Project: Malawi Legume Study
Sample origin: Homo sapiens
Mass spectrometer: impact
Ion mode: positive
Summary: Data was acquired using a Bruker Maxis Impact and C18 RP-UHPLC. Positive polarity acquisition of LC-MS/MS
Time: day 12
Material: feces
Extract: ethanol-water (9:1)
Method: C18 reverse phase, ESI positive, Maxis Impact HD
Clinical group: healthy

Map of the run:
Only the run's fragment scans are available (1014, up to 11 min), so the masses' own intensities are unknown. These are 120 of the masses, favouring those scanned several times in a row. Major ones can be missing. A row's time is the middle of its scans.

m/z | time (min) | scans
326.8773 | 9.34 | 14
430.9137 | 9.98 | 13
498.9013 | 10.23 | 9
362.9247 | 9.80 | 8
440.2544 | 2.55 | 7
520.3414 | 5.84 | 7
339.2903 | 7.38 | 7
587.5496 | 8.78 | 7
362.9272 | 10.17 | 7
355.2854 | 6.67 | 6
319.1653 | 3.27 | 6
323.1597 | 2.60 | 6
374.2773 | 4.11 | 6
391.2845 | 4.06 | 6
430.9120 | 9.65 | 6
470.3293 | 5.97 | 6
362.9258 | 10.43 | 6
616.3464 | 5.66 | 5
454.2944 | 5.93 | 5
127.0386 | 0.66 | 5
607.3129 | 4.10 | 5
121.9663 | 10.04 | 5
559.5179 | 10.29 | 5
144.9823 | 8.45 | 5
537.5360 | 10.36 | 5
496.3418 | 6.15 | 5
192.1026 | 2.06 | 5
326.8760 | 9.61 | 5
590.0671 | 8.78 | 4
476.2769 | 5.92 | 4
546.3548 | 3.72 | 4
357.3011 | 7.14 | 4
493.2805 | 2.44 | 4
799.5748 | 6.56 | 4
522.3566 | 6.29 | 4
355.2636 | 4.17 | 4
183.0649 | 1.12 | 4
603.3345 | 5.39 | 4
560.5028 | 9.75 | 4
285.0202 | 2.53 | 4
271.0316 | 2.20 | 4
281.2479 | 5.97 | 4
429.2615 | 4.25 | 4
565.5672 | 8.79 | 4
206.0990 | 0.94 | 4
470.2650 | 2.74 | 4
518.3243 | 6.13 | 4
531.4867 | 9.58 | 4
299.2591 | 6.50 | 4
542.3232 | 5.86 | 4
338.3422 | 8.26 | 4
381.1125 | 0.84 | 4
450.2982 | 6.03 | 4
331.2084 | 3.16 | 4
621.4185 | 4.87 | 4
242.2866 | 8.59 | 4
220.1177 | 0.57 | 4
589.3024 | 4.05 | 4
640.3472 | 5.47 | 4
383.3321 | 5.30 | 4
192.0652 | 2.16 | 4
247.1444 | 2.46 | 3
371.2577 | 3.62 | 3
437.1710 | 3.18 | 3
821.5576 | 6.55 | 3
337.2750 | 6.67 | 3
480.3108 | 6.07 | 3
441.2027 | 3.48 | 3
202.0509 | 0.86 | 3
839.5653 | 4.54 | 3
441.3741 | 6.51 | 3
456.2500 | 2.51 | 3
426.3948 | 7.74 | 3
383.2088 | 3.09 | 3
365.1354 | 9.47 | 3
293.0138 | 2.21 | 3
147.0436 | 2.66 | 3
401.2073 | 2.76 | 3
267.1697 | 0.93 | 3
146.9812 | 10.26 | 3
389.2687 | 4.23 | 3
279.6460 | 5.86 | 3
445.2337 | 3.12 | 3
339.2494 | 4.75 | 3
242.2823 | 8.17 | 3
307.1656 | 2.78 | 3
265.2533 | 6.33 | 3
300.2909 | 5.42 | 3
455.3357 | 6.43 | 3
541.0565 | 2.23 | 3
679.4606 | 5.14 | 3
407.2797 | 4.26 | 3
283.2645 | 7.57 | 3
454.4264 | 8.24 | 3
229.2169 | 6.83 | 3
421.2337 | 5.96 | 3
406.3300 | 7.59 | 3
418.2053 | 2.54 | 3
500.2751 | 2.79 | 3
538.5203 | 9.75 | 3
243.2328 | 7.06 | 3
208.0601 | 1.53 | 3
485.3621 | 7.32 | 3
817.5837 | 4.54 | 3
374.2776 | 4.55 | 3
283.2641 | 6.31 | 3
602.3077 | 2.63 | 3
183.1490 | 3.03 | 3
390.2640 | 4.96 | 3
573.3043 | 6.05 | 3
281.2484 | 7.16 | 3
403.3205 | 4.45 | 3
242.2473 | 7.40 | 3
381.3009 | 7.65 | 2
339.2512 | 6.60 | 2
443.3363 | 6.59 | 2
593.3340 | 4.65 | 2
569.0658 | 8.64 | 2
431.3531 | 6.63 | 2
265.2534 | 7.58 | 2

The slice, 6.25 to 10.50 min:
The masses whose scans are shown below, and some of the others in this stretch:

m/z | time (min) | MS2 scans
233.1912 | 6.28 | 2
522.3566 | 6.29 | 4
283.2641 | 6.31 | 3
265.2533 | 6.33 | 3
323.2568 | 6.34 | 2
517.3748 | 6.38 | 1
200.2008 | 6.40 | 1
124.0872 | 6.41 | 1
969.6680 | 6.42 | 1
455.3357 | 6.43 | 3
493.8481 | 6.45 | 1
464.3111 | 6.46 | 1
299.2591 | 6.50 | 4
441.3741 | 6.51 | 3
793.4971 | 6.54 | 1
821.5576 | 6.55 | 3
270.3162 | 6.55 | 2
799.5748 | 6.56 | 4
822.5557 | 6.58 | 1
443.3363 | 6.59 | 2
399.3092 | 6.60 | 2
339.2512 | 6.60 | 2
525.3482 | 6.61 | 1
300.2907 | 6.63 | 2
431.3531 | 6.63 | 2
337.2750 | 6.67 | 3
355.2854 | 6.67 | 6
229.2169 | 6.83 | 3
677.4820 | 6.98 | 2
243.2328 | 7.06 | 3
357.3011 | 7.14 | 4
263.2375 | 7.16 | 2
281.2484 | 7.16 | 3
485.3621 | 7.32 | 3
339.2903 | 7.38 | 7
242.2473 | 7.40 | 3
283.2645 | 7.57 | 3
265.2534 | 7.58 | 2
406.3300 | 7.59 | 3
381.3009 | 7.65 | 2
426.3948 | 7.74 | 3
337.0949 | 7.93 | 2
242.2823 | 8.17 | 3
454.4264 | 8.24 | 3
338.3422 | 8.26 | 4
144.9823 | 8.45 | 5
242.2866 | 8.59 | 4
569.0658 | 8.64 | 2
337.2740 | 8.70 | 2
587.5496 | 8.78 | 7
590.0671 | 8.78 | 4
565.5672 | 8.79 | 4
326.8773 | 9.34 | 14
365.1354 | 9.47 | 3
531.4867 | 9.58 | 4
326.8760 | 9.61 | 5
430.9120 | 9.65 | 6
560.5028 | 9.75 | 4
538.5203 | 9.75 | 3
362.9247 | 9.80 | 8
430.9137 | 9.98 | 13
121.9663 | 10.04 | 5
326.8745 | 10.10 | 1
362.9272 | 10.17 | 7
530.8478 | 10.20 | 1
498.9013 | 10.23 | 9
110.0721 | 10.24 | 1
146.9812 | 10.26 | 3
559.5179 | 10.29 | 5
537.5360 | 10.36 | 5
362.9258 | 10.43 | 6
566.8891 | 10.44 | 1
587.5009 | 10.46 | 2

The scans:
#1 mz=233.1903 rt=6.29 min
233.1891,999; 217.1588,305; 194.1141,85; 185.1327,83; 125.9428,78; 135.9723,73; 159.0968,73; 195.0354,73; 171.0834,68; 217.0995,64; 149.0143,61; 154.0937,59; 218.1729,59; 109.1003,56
Assigned product ions: 217.1588 C15H21O+, 185.1327 C14H17+, 109.1003 C8H13+. Ion formula probably C16H25O+.

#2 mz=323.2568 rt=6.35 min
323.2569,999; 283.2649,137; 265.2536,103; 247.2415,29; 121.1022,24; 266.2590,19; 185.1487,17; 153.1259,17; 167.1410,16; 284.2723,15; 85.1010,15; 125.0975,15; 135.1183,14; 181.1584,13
Assigned product ions: 283.2649 C18H35O2+, 265.2536 C18H33O+, 153.1259 C8H18NaO+, 121.1022 C9H13+. Ion formula probably C18H36NaO3+. Estimated probability 0.85.

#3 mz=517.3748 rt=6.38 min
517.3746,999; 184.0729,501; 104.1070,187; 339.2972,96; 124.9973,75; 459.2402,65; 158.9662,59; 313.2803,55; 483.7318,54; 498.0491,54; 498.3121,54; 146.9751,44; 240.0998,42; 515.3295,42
By mass alone: 104.1070 C5H14NO+. Often a marker: 104.1070 (choline); isomers are possible.

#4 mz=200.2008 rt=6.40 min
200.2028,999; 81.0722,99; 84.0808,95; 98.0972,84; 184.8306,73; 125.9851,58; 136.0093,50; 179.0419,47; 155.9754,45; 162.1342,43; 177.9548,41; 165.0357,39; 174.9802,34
Assigned ions: 98.0972 C6H12N+, 84.0808 C5H10N+. Ion formula probably C12H26NO+.

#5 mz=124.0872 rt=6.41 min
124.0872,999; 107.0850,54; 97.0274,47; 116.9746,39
Ion formula probably C6H10N3+.

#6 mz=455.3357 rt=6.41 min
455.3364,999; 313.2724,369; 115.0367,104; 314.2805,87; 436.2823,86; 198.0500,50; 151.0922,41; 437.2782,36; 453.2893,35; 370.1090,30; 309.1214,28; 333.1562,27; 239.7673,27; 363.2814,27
Ion formula probably C24H48NaO6+. A better scan would help confirm this. Estimated probability 0.73.

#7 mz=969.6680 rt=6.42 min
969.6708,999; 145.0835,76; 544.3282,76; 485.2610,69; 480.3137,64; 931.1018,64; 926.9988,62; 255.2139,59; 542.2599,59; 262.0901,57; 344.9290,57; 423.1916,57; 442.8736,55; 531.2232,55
Ion formula C48H98NaO17+; adduct and structure open. This ion alone may not settle the call.

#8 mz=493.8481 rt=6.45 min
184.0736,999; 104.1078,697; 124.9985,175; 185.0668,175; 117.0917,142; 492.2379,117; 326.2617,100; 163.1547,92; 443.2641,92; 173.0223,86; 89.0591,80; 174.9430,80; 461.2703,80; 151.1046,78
By mass alone: 163.1547 C6H19N4O+, 104.1078 C5H14NO+, 89.0591 C4H9O2+. Often a marker: 104.1078 (choline); isomers are possible.

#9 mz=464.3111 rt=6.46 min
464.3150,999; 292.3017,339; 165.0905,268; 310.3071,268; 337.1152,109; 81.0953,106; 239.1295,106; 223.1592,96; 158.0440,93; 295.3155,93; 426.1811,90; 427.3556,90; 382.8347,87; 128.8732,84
Ion formula C23H47NO6P+; adduct and structure open. A better scan would help confirm this.

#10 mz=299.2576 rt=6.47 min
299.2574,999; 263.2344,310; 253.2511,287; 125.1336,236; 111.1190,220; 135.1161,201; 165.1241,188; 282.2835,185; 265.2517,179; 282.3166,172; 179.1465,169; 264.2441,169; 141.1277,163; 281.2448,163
Losses from the precursor: CH2O2 to 253.2511. Assigned product ions: 253.2511 C17H33O+, 141.1277 C9H17O+, 135.1161 C10H15+, 125.1336 C9H17+. Ion formula C18H35O3+; adduct and structure open.

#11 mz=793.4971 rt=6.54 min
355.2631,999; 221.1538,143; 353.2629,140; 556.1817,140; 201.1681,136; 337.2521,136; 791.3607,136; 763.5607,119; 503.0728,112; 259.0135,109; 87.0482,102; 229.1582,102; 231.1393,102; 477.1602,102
Ion formula probably C42H75NaO10P+. This ion alone may not settle the call. Estimated probability 0.85.

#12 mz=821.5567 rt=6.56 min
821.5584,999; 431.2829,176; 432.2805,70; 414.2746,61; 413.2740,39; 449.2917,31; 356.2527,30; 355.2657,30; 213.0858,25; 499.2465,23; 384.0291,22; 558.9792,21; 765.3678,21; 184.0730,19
Ion formula probably C48H78NaO9+. A better scan would help confirm this. Estimated probability 0.72.
Possible structures for C48H78O9 [M+Na]+ (probability):
- CC(CCC(=O)OC1CCC2(C)C(C1)CC(O)C1C2CC(O)C2(C)C(C(C)CCC(=O)O)CCC12)C1CCC2C3C(O)CC4CC(O)CCC4(C)C3CC(O)C12C, p=0.14
- other, p=0.86

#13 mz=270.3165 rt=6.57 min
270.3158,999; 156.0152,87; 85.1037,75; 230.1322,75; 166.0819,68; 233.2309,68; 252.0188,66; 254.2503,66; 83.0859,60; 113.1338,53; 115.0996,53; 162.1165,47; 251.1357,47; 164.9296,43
Ion formula C18H40N+; adduct and structure open. A better scan would help confirm this.

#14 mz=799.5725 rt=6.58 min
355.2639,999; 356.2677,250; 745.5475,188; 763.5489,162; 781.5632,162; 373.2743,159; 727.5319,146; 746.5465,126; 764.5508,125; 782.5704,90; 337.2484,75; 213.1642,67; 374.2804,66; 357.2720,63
Losses from the precursor: H2O to 781.5632, 2 H2O to 763.5489. Ion C48H79O9+, likely [M+H]+ of C48H78O9; structure open. Estimated probability 0.86.
Possible structures for C48H78O9 [M+H]+ (probability):
- CC(CCC(=O)OC1CCC2(C)C(C1)CC(O)C1C2CC(O)C2(C)C(C(C)CCC(=O)O)CCC12)C1CCC2C3C(O)CC4CC(O)CCC4(C)C3CC(O)C12C, p=0.48
- CC(CCC(=O)OC(=O)CCC(C)C1CCC2C3C(O)CC4CC(O)CCC4(C)C3CC(O)C12C)C1CCC2C3C(O)CC4CC(O)CCC4(C)C3CC(O)C12C, p=0.07
- other, p=0.45

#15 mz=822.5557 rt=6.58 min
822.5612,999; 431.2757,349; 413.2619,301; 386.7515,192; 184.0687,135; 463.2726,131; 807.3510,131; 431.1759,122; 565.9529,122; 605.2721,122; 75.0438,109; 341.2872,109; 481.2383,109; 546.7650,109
Ion formula probably C48H78NaO9+. What was isolated is the M+1 isotope of that ion.

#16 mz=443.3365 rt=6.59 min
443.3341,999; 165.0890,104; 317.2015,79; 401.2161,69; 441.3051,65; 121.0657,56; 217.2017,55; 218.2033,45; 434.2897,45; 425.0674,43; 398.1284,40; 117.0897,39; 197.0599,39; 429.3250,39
Ion formula probably C23H48NaO6+. This ion alone may not settle the call.

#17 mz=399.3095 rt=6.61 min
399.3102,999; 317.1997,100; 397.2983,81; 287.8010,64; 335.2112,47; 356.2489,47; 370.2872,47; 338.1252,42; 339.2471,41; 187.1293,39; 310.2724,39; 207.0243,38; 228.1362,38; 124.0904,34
Ion formula C21H44NaO5+; adduct and structure open. This ion alone may not settle the call.

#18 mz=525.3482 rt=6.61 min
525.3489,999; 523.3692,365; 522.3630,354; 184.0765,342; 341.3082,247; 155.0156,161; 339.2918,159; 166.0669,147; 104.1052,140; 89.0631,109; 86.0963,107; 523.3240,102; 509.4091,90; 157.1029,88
By mass alone: 86.0963 C5H12N+. Often a marker: 86.0963 (leucine or isoleucine immonium); isomers are possible.

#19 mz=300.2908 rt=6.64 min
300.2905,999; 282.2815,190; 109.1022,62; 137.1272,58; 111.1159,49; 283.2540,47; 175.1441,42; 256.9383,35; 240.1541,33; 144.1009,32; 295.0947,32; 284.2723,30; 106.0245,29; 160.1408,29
Losses from the precursor: H2O to 282.2815. Ion formula C18H38NO2+; adduct and structure open.

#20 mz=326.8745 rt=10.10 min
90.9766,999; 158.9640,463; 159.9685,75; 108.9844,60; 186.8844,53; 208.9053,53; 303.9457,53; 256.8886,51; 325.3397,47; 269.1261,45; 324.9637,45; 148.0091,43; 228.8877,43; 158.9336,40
Reads as inorganic or metal-containing ion. A better scan would help confirm this. Estimated probability 0.66.

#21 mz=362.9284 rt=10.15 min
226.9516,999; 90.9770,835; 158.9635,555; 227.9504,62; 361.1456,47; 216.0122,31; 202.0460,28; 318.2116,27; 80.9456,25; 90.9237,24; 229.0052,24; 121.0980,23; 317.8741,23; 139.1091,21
Reads as salt cluster ion. Estimated probability 0.80.

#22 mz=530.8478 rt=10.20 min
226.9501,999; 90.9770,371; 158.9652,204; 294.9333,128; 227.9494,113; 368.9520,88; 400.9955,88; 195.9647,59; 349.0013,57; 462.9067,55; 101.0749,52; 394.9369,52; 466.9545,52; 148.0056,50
Reads as inorganic or metal-containing ion. A better scan would help confirm this. Estimated probability 0.63.

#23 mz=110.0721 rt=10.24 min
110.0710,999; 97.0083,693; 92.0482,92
Ion formula probably C5H8N3+. A better scan would help confirm this.

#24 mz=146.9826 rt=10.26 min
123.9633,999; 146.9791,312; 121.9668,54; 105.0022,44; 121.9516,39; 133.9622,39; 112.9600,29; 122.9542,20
Reads as inorganic or metal-containing ion. Estimated probability 0.80.

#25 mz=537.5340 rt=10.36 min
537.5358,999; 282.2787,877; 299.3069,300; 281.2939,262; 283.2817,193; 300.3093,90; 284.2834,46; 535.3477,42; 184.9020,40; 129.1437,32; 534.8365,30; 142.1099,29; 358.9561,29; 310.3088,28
Tentatively N-[2-(hexadecanoylamino)ethyl]hexadecanamide, CCCCCCCCCCCCCCCC(=O)NCCNC(=O)CCCCCCCCCCCCCCC or a related isomer (C34H68N2O2, [M+H]+). A better scan would help confirm this. Estimated probability 0.69.

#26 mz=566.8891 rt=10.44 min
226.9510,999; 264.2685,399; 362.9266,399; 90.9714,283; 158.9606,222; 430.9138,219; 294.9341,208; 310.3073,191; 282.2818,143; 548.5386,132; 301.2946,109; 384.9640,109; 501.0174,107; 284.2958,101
Reads as salt cluster ion. A better scan would help confirm this. Estimated probability 0.72.

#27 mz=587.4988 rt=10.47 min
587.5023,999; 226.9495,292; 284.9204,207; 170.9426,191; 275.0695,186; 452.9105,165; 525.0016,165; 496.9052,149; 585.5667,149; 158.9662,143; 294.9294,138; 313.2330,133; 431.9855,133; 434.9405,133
Ion formula probably C36H68NaO4+. This ion alone may not settle the call.

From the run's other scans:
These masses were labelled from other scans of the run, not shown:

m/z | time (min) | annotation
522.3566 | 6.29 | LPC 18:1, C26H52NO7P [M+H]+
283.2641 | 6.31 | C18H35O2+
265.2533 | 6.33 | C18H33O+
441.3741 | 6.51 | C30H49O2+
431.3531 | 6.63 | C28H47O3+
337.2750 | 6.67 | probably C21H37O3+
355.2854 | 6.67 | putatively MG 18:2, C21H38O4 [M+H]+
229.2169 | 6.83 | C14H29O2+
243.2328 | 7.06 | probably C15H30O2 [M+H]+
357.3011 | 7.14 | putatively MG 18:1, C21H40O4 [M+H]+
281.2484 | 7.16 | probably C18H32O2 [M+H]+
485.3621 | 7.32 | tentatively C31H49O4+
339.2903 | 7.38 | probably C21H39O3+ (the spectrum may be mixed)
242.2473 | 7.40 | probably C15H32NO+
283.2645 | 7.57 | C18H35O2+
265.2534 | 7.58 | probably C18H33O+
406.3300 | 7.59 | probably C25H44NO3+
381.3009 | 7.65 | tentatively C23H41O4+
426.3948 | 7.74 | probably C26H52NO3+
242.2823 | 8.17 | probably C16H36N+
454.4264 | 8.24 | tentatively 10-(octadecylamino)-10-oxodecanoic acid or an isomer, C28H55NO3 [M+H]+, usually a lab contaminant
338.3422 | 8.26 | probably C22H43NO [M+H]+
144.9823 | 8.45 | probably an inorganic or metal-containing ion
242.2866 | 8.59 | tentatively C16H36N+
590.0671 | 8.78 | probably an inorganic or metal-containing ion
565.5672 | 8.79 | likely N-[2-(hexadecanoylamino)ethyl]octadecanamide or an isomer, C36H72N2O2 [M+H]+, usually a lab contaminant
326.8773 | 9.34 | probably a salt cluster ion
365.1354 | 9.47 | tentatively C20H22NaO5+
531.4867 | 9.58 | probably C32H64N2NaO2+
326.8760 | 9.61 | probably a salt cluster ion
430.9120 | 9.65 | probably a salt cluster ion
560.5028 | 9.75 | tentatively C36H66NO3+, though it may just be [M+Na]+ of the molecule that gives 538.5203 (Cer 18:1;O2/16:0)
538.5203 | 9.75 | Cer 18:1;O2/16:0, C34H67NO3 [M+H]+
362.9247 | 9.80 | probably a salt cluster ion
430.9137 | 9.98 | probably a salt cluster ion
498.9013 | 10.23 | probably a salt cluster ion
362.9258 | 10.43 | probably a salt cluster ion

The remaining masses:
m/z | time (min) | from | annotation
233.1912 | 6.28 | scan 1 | tentatively C16H25O+
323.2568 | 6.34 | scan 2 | tentatively C18H36NaO3+
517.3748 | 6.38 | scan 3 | unassigned
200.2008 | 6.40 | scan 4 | tentatively C12H26NO+
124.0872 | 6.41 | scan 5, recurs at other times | tentatively C6H10N3+ (perhaps background, or a peak's tail)
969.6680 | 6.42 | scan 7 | probably C48H98NaO17+
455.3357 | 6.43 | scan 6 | tentatively C24H48NaO6+
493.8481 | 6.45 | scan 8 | unassigned
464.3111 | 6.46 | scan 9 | probably C23H47NO6P+
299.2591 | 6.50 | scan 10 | probably C18H35O3+
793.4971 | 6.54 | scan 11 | tentatively C42H75NaO10P+
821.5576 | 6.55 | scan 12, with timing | probably [M+Na]+ of the molecule that gives 799.5748 (C48H78O9)
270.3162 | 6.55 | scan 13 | probably C18H40N+
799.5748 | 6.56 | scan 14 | probably C48H78O9 [M+H]+
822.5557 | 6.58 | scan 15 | perhaps an isotope peak of C48H78NaO9+
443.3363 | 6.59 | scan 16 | tentatively C23H48NaO6+
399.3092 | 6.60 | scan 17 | probably C21H44NaO5+
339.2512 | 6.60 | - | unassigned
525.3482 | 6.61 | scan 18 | unassigned
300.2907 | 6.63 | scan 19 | probably C18H38NO2+
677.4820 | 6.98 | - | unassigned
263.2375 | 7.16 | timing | probably [M+H-H2O]+ of the molecule that gives 281.2484 (C18H32O2)
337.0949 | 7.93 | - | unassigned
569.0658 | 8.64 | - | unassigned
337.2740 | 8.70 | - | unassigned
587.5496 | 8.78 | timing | probably [M+Na]+ of the molecule that gives 565.5672 (likely N-[2-(hexadecanoylamino)ethyl]octadecanamide or an isomer), usually a lab contaminant
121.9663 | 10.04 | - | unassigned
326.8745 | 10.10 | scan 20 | probably an inorganic or metal-containing ion
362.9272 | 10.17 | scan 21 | probably a salt cluster ion
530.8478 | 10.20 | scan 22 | probably an inorganic or metal-containing ion
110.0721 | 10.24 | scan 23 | tentatively C5H8N3+
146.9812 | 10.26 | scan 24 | probably an inorganic or metal-containing ion
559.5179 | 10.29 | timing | probably [M+Na]+ of the molecule that gives 537.5360 (tentatively N-[2-(hexadecanoylamino)ethyl]hexadecanamide or an isomer), usually a lab contaminant
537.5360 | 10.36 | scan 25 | tentatively N-[2-(hexadecanoylamino)ethyl]hexadecanamide or an isomer, C34H68N2O2 [M+H]+, usually a lab contaminant
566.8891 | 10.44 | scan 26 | probably a salt cluster ion
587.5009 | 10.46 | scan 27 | tentatively C36H68NaO4+

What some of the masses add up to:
- At 6.56 min, 2 masses probably come from one molecule, C48H78O9: 799.5748 [M+H]+ and 821.5576 [M+Na]+.
- At 7.16 min, 2 masses probably come from one molecule, C18H32O2: 281.2484 [M+H]+ and 263.2375 [M+H-H2O]+.
- At 8.79 min, 2 masses probably come from one molecule, likely N-[2-(hexadecanoylamino)ethyl]octadecanamide or an isomer (C36H72N2O2), usually a lab contaminant: 565.5672 [M+H]+ and 587.5496 [M+Na]+.
- At 10.36 min, 2 masses probably come from one molecule, tentatively N-[2-(hexadecanoylamino)ethyl]hexadecanamide or an isomer (C34H68N2O2), usually a lab contaminant: 537.5360 [M+H]+ and 559.5179 [M+Na]+.